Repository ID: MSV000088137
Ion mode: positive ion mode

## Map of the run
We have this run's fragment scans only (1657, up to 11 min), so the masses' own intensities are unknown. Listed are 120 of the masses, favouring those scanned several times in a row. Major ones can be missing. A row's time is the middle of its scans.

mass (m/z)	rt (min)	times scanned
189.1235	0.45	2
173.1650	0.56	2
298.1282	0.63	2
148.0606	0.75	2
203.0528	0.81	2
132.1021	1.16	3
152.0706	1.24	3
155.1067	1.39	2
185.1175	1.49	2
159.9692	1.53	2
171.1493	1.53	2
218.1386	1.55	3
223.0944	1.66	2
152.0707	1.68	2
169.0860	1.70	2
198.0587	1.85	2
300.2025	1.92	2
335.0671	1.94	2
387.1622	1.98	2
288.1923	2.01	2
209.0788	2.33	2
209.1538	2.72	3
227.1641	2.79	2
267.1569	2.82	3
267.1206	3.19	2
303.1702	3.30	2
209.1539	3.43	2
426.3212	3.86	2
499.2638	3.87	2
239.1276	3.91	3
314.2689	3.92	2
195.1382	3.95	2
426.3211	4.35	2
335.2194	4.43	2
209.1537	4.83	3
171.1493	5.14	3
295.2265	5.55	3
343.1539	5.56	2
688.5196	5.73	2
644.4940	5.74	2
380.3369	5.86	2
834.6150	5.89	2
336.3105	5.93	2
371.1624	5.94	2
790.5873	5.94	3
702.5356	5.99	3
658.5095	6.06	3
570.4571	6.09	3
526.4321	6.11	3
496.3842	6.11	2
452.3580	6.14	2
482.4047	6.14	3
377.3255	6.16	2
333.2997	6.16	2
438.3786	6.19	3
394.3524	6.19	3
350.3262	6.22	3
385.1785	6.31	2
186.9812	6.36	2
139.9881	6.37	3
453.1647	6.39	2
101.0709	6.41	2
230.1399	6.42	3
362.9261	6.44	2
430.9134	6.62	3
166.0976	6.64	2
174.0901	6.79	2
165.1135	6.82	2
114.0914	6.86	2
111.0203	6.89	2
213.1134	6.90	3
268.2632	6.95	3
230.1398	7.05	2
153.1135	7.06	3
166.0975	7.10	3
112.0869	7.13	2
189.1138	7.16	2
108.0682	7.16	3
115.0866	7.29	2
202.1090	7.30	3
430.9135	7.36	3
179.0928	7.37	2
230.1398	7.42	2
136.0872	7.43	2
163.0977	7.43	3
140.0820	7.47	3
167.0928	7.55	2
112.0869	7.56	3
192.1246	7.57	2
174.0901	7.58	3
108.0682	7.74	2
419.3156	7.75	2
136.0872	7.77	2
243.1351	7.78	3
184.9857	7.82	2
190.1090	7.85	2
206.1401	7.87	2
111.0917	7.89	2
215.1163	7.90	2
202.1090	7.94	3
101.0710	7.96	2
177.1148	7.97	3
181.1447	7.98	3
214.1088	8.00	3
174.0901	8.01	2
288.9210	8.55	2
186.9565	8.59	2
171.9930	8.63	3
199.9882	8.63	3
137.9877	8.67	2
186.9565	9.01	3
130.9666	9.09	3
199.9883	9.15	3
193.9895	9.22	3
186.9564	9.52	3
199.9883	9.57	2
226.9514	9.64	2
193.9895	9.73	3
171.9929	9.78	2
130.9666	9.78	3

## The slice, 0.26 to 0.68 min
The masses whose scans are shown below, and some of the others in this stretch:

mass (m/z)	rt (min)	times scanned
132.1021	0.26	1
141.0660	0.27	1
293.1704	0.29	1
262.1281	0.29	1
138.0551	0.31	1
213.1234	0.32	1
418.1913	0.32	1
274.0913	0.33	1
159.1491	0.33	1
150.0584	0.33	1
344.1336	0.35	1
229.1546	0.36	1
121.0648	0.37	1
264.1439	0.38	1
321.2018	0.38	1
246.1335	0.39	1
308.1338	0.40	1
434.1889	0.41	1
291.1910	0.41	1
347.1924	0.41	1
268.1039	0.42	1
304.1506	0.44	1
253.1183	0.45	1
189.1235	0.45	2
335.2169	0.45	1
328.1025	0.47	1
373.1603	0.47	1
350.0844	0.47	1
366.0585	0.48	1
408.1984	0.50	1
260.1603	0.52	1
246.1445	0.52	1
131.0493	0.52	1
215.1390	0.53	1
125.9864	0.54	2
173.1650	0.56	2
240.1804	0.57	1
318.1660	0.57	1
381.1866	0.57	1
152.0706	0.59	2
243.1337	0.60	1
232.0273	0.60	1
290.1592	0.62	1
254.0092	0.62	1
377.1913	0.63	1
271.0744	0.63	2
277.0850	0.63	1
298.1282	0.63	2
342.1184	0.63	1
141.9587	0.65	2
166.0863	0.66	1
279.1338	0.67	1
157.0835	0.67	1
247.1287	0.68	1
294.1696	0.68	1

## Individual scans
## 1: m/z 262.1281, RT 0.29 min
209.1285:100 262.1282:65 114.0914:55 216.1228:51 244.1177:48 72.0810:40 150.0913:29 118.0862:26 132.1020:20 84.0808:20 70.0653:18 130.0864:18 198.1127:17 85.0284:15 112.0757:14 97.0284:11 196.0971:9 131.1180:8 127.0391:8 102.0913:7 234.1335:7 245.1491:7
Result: Ion C11H20NO6+, likely [M+H]+ of C11H19NO6; structure open. A better scan would help confirm this.
Peak assignments: 70.0653: C4H8N+; 72.0810: C4H10N+; 84.0808: C5H10N+; 85.0284: C4H5O2+; 97.0284: C5H5O2+; 102.0913: C5H12NO+; 112.0757: C6H10NO+; 114.0914: C6H12NO+; 118.0862: C5H12NO2+; 127.0391: C6H7O3+; 130.0864: C6H12NO2+; 132.1020: C6H14NO2+; 150.0913: C9H12NO+; 196.0971: C10H14NO3+; 198.1127: C10H16NO3+; 216.1228: C10H18NO4+; 234.1335: C10H20NO5+; 244.1177: C11H18NO5+; 262.1282: C11H20NO6+ (precursor)

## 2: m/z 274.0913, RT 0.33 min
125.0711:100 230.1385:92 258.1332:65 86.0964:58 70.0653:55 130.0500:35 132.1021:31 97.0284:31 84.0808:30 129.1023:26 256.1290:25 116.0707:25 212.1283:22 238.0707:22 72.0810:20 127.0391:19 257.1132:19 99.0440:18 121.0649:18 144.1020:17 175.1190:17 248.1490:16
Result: Best ion formula, uncertain: C11H16NO7+. A better scan would help confirm this.
Peak assignments: 70.0653: C4H8N+; 72.0810: C4H10N+; 84.0808: C5H10N+; 86.0964: C5H12N+; 97.0284: C5H5O2+; 99.0440: C5H7O2+; 116.0707: C5H10NO2+; 121.0649: C8H9O+; 127.0391: C6H7O3+; 130.0500: C5H8NO3+; 144.1020: C7H14NO2+; 238.0707: C11H12NO5+

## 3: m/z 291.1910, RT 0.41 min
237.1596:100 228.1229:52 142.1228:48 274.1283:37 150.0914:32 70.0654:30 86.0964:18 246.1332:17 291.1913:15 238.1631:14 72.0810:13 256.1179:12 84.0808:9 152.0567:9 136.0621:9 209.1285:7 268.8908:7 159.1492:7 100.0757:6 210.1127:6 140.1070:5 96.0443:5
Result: Best ion formula, uncertain: C13H27N2O5+. Another ion of the same compound would help confirm this.
Peak assignments: 70.0654: C4H8N+; 72.0810: C4H10N+; 84.0808: C5H10N+; 86.0964: C5H12N+; 96.0443: C5H6NO+; 100.0757: C5H10NO+; 140.1070: C8H14NO+; 142.1228: C8H16NO+; 150.0914: C9H12NO+; 159.1492: C8H19N2O+; 209.1285: C11H17N2O2+; 210.1127: C11H16NO3+; 228.1229: C11H18NO4+; 237.1596: C13H21N2O2+; 246.1332: C11H20NO5+; 291.1913: C13H27N2O5+ (precursor)

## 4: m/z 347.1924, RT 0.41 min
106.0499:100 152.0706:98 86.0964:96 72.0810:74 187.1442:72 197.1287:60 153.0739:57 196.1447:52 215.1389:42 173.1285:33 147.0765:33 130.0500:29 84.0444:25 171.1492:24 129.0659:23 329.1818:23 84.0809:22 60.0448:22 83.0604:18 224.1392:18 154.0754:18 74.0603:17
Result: [M+H]+ of C14H26N4O6; a weak lead is Gln-Leu-Ser, CC(C)CC(NC(=O)C(N)CCC(N)=O)C(=O)NC(CO)C(=O)O or something close to it.
Candidates for C14H26N4O6 [M+H]+, with the chance of each: Gln-Leu-Ser, CC(C)CC(NC(=O)C(N)CCC(N)=O)C(=O)NC(CO)C(=O)O 30%; Gln-Ile-Ser, CCC(C)C(NC(=O)C(N)CCC(N)=O)C(=O)NC(CO)C(=O)O 15%; none of these 55%
Peak assignments: 60.0448: C2H6NO+; 72.0810: C4H10N+; 74.0603: C3H8NO+; 83.0604: C4H7N2+; 84.0444: C4H6NO+; 84.0809: C5H10N+; 86.0964: C5H12N+; 106.0499: C3H8NO3+; 129.0659: C5H9N2O2+; 130.0500: C5H8NO3+; 147.0765: C5H11N2O3+; 152.0706: C8H10NO2+; 171.1492: C9H19N2O+; 173.1285: C8H17N2O2+; 187.1442: C9H19N2O2+; 196.1447: C10H18N3O+; 197.1287: C10H17N2O2+; 215.1389: C10H19N2O3+; 224.1392: C11H18N3O2+; 329.1818: C14H25N4O5+

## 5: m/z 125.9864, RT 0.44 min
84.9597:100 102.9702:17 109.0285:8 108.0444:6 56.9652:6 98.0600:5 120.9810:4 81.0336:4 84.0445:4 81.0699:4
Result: Probably not a sample metabolite as such: calcium adduct ion, CaC3H4NO2+.

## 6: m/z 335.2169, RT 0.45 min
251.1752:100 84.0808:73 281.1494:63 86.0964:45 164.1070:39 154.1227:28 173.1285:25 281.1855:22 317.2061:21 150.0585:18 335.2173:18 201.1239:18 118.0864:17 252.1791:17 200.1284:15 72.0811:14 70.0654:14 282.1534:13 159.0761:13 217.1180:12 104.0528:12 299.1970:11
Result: Ion C15H31N2O6+, likely [M+H]+ of C15H30N2O6; structure open.
Peak assignments: 70.0654: C4H8N+; 72.0811: C4H10N+; 84.0808: C5H10N+; 86.0964: C5H12N+; 118.0864: C5H12NO2+; 154.1227: C9H16NO+; 159.0761: C6H11N2O3+; 164.1070: C10H14NO+; 173.1285: C8H17N2O2+; 200.1284: C10H18NO3+; 201.1239: C9H17N2O3+; 217.1180: C9H17N2O4+; 251.1752: C14H23N2O2+; 281.1855: C15H25N2O3+; 299.1970: C15H27N2O4+; 335.2173: C15H31N2O6+ (precursor)

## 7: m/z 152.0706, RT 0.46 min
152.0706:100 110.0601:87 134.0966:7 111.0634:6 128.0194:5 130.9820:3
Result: [M+H]+ of C8H9NO2; best candidate, uncertain: Acetaminophen, CC(=O)Nc1ccc(O)cc1. Class: Phenols.
Candidates for C8H9NO2 [M+H]+, with the chance of each: Acetaminophen, CC(=O)Nc1ccc(O)cc1 60%; none of these 40%
Peak assignments: 110.0601: C6H8NO+; 152.0706: C8H10NO2+ (precursor)

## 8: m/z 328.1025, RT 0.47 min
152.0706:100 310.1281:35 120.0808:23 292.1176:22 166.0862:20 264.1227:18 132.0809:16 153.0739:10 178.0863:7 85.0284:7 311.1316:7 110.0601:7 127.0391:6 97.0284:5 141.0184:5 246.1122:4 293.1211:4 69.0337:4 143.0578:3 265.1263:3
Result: [M+H]+ of C14H17NO8; a weak lead is Acetaminophen glucuronide, CC(=O)Nc1ccc(OC2OC(C(=O)O)C(O)C(O)C2O)cc1 or something close to it.
Peak assignments: 85.0284: C4H5O2+; 97.0284: C5H5O2+; 110.0601: C6H8NO+; 120.0808: C8H10N+; 127.0391: C6H7O3+; 132.0809: C9H10N+; 141.0184: C6H5O4+; 152.0706: C8H10NO2+; 166.0862: C9H12NO2+; 178.0863: C10H12NO2+

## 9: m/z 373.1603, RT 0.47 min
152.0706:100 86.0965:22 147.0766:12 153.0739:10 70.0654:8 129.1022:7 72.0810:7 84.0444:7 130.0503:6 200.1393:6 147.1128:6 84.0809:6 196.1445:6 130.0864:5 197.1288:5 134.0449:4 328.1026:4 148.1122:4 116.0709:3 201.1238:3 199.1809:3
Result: Best ion formula, uncertain: C16H25N2O8+.
Peak assignments: 70.0654: C4H8N+; 72.0810: C4H10N+; 84.0444: C4H6NO+; 84.0809: C5H10N+; 86.0965: C5H12N+; 129.1022: C6H13N2O+; 130.0503: C5H8NO3+; 130.0864: C6H12NO2+; 134.0449: C4H8NO4+; 147.0766: C5H11N2O3+; 147.1128: C6H15N2O2+; 152.0706: C8H10NO2+; 197.1288: C10H17N2O2+

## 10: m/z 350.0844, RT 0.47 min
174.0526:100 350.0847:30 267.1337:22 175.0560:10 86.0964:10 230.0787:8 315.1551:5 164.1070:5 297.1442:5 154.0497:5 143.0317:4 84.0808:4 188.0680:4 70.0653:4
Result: Comes out with scan 8, and together they fit one molecule, C14H17NO8, as [M+H]+ there and [M+Na]+ here. [M+Na]+ of C14H17NO8; a weak lead is Acetaminophen glucuronide, CC(=O)Nc1ccc(OC2OC(C(=O)O)C(O)C(O)C2O)cc1 or something close to it. Class: Organooxygen compounds.
Peak assignments: 84.0808: C5H10N+; 86.0964: C5H12N+; 143.0317: C4H8NaO4+; 154.0497: C7H8NO3+; 164.1070: C10H14NO+; 174.0526: C8H9NNaO2+; 230.0787: C11H13NNaO3+; 350.0847: C14H17NNaO8+ (precursor)

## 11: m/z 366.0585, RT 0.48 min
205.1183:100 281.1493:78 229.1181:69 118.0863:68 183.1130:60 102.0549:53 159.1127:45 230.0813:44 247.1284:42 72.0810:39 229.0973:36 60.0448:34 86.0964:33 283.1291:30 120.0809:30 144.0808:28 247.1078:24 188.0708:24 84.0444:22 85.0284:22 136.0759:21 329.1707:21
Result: Appears at about the same time as scan 8, and together they fit one molecule, C14H17NO8, as [M+H]+ there and [M+K]+ here. So this ion is probably C14H17KNO8+.

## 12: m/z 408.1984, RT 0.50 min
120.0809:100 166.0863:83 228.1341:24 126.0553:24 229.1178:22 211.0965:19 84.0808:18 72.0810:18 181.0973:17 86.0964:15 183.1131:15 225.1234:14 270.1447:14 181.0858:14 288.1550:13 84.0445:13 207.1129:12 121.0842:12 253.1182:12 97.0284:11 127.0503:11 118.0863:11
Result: Mass differences fit C6H12O6 to 228.1341. Small ions: 166.0863 C9H12NO2+, 127.0503 C5H7N2O2+, 126.0553 C6H8NO2+, 120.0809 C8H10N+, 118.0863 C5H12NO2+, 97.0284 C5H5O2+, 86.0964 C5H12N+, 84.0808 C5H10N+, 84.0445 C4H6NO+, 72.0810 C4H10N+. Often a marker: 120.0809 (phenylalanine immonium), 86.0964 (leucine or isoleucine immonium), 84.0808 (lysine or pipecolate immonium); isomers are possible.

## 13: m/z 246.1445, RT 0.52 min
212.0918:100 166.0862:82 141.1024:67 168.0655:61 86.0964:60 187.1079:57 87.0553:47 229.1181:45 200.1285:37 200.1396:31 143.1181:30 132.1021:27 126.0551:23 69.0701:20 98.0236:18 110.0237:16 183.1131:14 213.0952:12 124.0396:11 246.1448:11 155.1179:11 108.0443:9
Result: Ion C10H20N3O4+, likely [M+H]+ of C10H19N3O4; structure open. Class: Carboxylic acids and derivatives.
Candidates for C10H19N3O4 [M+H]+, with the chance of each: Asparaginyl-Isoleucine, CCC(C)C(NC(=O)C(N)CC(N)=O)C(=O)O 18%; Asn-Leu, CC(C)CC(NC(=O)C(N)CC(N)=O)C(=O)O 4%; none of these 78%
Peak assignments: 69.0701: C5H9+; 86.0964: C5H12N+; 87.0553: C3H7N2O+; 98.0236: C4H4NO2+; 108.0443: C6H6NO+; 110.0237: C5H4NO2+; 124.0396: C6H6NO2+; 126.0551: C6H8NO2+; 132.1021: C6H14NO2+; 141.1024: C7H13N2O+; 143.1181: C7H15N2O+; 155.1179: C8H15N2O+; 166.0862: C9H12NO2+; 168.0655: C8H10NO3+; 183.1131: C9H15N2O2+; 187.1079: C8H15N2O3+; 200.1396: C9H18N3O2+; 229.1181: C10H17N2O4+; 246.1448: C10H20N3O4+ (precursor)

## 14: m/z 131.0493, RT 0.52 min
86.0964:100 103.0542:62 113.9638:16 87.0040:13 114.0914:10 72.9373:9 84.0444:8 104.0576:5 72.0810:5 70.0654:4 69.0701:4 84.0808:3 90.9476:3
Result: Mass differences fit CO to 103.0542. Small ions: 103.0542 C8H7+.

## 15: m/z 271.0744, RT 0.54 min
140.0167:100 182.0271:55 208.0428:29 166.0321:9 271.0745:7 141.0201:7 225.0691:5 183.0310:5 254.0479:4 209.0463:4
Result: Likely 3-(Cystein-S-yl)paracetamol, CC(=O)Nc1ccc(O)c(SCC(N)C(=O)O)c1 (C11H14N2O4S, [M+H]+). Class: Carboxylic acids and derivatives.
Candidates for C11H14N2O4S [M+H]+, with the chance of each: 3-(Cystein-S-yl)paracetamol, CC(=O)Nc1ccc(O)c(SCC(N)C(=O)O)c1 76%; none of these 24%
Peak assignments: 140.0167: C6H6NOS+; 166.0321: C8H8NOS+; 182.0271: C8H8NO2S+ (*Sc1cc(NC(C)=O)ccc1O); 208.0428: C10H10NO2S+; 225.0691: C10H13N2O2S+; 254.0479: C11H12NO4S+; 271.0745: C11H15N2O4S+ (precursor)

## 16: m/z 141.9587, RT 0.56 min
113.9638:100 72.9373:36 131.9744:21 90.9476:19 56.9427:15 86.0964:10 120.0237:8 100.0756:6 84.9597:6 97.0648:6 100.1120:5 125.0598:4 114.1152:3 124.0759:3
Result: Reads as inorganic or metal-containing ion.

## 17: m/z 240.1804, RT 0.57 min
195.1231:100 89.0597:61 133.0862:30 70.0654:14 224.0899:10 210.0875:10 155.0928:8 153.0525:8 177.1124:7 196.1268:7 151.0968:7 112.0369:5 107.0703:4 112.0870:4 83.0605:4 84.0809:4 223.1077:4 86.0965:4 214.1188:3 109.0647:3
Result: Ion C10H26NO5+, likely [M+NH4]+ of C10H22O5; structure open.
Candidates for C10H22O5 [M+NH4]+, with the chance of each: 3,6,9,12-Tetraoxatetradecan-1-ol, CCOCCOCCOCCOCCO 32%; none of these 68%
Peak assignments: 89.0597: C4H9O2+; 107.0703: C4H11O3+; 151.0968: C6H15O4+; 177.1124: C8H17O4+; 195.1231: C8H19O5+

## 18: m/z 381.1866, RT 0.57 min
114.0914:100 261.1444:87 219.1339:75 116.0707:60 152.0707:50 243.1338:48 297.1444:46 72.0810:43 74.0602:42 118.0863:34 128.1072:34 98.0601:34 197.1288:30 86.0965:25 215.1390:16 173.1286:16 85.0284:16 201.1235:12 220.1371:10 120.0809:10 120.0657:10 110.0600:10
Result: Ion C15H29N2O9+, likely [M+H]+ of C15H28N2O9; structure open.
Peak assignments: 72.0810: C4H10N+; 74.0602: C3H8NO+; 85.0284: C4H5O2+; 86.0965: C5H12N+; 98.0601: C5H8NO+; 110.0600: C6H8NO+; 114.0914: C6H12NO+; 116.0707: C5H10NO2+; 118.0863: C5H12NO2+; 120.0657: C4H10NO3+; 120.0809: C8H10N+; 128.1072: C7H14NO+; 152.0707: C8H10NO2+; 173.1286: C8H17N2O2+; 197.1288: C10H17N2O2+; 201.1235: C9H17N2O3+; 215.1390: C10H19N2O3+; 219.1339: C9H19N2O4+; 243.1338: C11H19N2O4+; 261.1444: C11H21N2O5+; 297.1444: C14H21N2O5+

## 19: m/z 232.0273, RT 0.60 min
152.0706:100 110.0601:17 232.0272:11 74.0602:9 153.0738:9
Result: Paracetamol sulfate, CC(=O)Nc1ccc(OS(=O)(=O)O)cc1; C8H9NO5S, [M+H]+. No standard was run. Class: Organic sulfuric acids and derivatives.
Candidates for C8H9NO5S [M+H]+, with the chance of each: Paracetamol sulfate, CC(=O)Nc1ccc(OS(=O)(=O)O)cc1 91%; none of these 9%
Peak assignments: 110.0601: C6H8NO+; 152.0706: C8H10NO2+ (*Oc1ccc(NC(C)=O)cc1); 232.0272: C8H10NO5S+ (precursor)

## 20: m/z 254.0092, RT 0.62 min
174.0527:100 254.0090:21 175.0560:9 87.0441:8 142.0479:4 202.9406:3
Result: Comes out with scan 19, and together they fit one molecule, C8H9NO5S, as [M+H]+ there and [M+Na]+ here. Likely Paracetamol sulfate, CC(=O)Nc1ccc(OS(=O)(=O)O)cc1 (C8H9NO5S, [M+Na]+). Class: Organic sulfuric acids and derivatives.
Candidates for C8H9NO5S [M+Na]+, with the chance of each: Paracetamol sulfate, CC(=O)Nc1ccc(OS(=O)(=O)O)cc1 73%; Captan SO3, O=C1N=C(OS(=O)(=O)O)C2CC=CCC12 7%; none of these 20%
Peak assignments: 87.0441: C4H7O2+; 174.0527: C8H9NNaO2+; 254.0090: C8H9NNaO5S+ (precursor)

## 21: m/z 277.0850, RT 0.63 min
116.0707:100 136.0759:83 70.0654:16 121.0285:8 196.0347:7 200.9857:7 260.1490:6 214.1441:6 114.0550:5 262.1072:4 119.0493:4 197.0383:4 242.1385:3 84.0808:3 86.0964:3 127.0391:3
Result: Small ions: 136.0759 C8H10NO+, 116.0707 C5H10NO2+, 70.0654 C4H8N+. Often a marker: 136.0759 (tyrosine immonium), 70.0654 (proline immonium); isomers are possible. Ranked ion formulas (unconfirmed): C10H17N2O5S+ 0.48.

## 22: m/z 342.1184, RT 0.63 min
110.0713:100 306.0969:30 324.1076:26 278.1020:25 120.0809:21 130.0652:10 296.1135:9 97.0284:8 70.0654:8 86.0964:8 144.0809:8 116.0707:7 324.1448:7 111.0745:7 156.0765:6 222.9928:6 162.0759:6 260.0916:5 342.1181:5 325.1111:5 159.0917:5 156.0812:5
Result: Ion C15H20NO8+, likely [M+H]+ of C15H19NO8; structure open.
Candidates for C15H19NO8 [M+H]+, with the chance of each: O=C(O)C(Cc1ccccc1)NC(=O)C1OC(O)C(O)C(O)C1O (in silico) 13%; none of these 87%
Peak assignments: 70.0654: C4H8N+; 86.0964: C5H12N+; 97.0284: C5H5O2+; 116.0707: C5H10NO2+; 120.0809: C8H10N+; 130.0652: C9H8N+; 144.0809: C10H10N+; 156.0812: C11H10N+; 162.0759: C6H12NO4+; 260.0916: C14H14NO4+; 278.1020: C14H16NO5+; 296.1135: C14H18NO6+; 306.0969: C15H16NO6+; 324.1076: C15H18NO7+; 342.1181: C15H20NO8+ (precursor)

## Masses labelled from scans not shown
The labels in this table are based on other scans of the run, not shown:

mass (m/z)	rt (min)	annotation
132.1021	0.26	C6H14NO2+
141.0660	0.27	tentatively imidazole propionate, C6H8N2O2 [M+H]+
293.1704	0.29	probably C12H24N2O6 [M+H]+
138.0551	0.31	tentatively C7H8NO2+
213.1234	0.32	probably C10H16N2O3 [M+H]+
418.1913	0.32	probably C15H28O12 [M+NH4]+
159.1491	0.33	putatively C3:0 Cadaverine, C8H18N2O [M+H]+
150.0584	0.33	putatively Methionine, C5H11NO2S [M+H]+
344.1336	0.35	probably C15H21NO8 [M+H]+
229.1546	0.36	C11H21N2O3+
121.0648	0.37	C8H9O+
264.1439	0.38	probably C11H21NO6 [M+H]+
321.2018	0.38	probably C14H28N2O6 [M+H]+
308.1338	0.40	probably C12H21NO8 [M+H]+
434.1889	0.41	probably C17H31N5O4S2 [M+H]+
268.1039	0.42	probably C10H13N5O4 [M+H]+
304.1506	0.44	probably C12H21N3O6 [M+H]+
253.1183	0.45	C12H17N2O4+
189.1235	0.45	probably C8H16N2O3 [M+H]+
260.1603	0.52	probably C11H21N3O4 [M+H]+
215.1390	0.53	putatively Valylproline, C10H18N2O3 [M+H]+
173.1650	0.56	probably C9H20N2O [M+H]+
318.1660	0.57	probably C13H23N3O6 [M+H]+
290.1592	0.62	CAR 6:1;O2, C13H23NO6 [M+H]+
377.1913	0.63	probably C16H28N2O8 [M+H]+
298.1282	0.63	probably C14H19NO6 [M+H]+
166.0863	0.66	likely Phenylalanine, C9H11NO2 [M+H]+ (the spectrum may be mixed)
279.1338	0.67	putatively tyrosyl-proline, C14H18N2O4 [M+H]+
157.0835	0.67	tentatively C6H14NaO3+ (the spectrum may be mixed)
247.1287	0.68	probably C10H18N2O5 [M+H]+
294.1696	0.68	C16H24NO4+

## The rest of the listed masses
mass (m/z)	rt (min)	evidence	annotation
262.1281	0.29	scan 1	probably C11H19NO6 [M+H]+
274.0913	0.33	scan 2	tentatively C11H16NO7+
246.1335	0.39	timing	probably [M+H-H2O]+ of the molecule that gives 264.1439 (C11H21NO6)
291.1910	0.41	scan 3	tentatively C13H27N2O5+
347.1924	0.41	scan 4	tentatively Gln-Leu-Ser or an isomer, C14H26N4O6 [M+H]+
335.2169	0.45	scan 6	probably C15H30N2O6 [M+H]+
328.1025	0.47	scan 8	tentatively Acetaminophen glucuronide or an isomer, C14H17NO8 [M+H]+
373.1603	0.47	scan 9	tentatively C16H25N2O8+
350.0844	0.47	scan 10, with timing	probably [M+Na]+ of the molecule that gives 328.1025 (tentatively Acetaminophen glucuronide or an isomer)
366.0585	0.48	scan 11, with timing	probably [M+K]+ of the molecule that gives 328.1025 (tentatively Acetaminophen glucuronide or an isomer)
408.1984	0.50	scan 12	unknown
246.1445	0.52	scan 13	probably C10H19N3O4 [M+H]+
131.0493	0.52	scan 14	unknown
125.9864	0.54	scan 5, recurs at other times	probably a calcium adduct ion (perhaps background, or a peak's tail)
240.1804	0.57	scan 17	probably C10H22O5 [M+NH4]+
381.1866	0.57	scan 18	probably C15H28N2O9 [M+H]+
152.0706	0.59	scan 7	tentatively Acetaminophen, C8H9NO2 [M+H]+
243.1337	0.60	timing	probably [M+H-NH3]+ of the molecule that gives 260.1603 (C11H21N3O4)
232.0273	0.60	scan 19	Paracetamol sulfate, C8H9NO5S [M+H]+
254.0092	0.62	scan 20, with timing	probably [M+Na]+ of the molecule that gives 232.0273 (Paracetamol sulfate)
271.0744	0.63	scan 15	likely 3-(Cystein-S-yl)paracetamol, C11H14N2O4S [M+H]+
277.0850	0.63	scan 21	unknown
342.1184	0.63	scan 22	probably C15H19NO8 [M+H]+
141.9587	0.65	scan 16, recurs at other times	probably an inorganic or metal-containing ion (perhaps background, or a peak's tail)

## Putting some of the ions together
- At 0.38 min, 2 masses probably come from one molecule, C11H21NO6: 264.1439 [M+H]+ and 246.1335 [M+H-H2O]+.
- At 0.47 min, 3 masses probably come from one molecule, tentatively Acetaminophen glucuronide or an isomer (C14H17NO8): 328.1025 [M+H]+, 350.0844 [M+Na]+ and 366.0585 [M+K]+.
- At 0.52 min, 2 masses probably come from one molecule, C11H21N3O4: 260.1603 [M+H]+ and 243.1337 [M+H-NH3]+.
- At 0.60 min, 2 masses probably come from one molecule, Paracetamol sulfate (C8H9NO5S): 232.0273 [M+H]+ and 254.0092 [M+Na]+.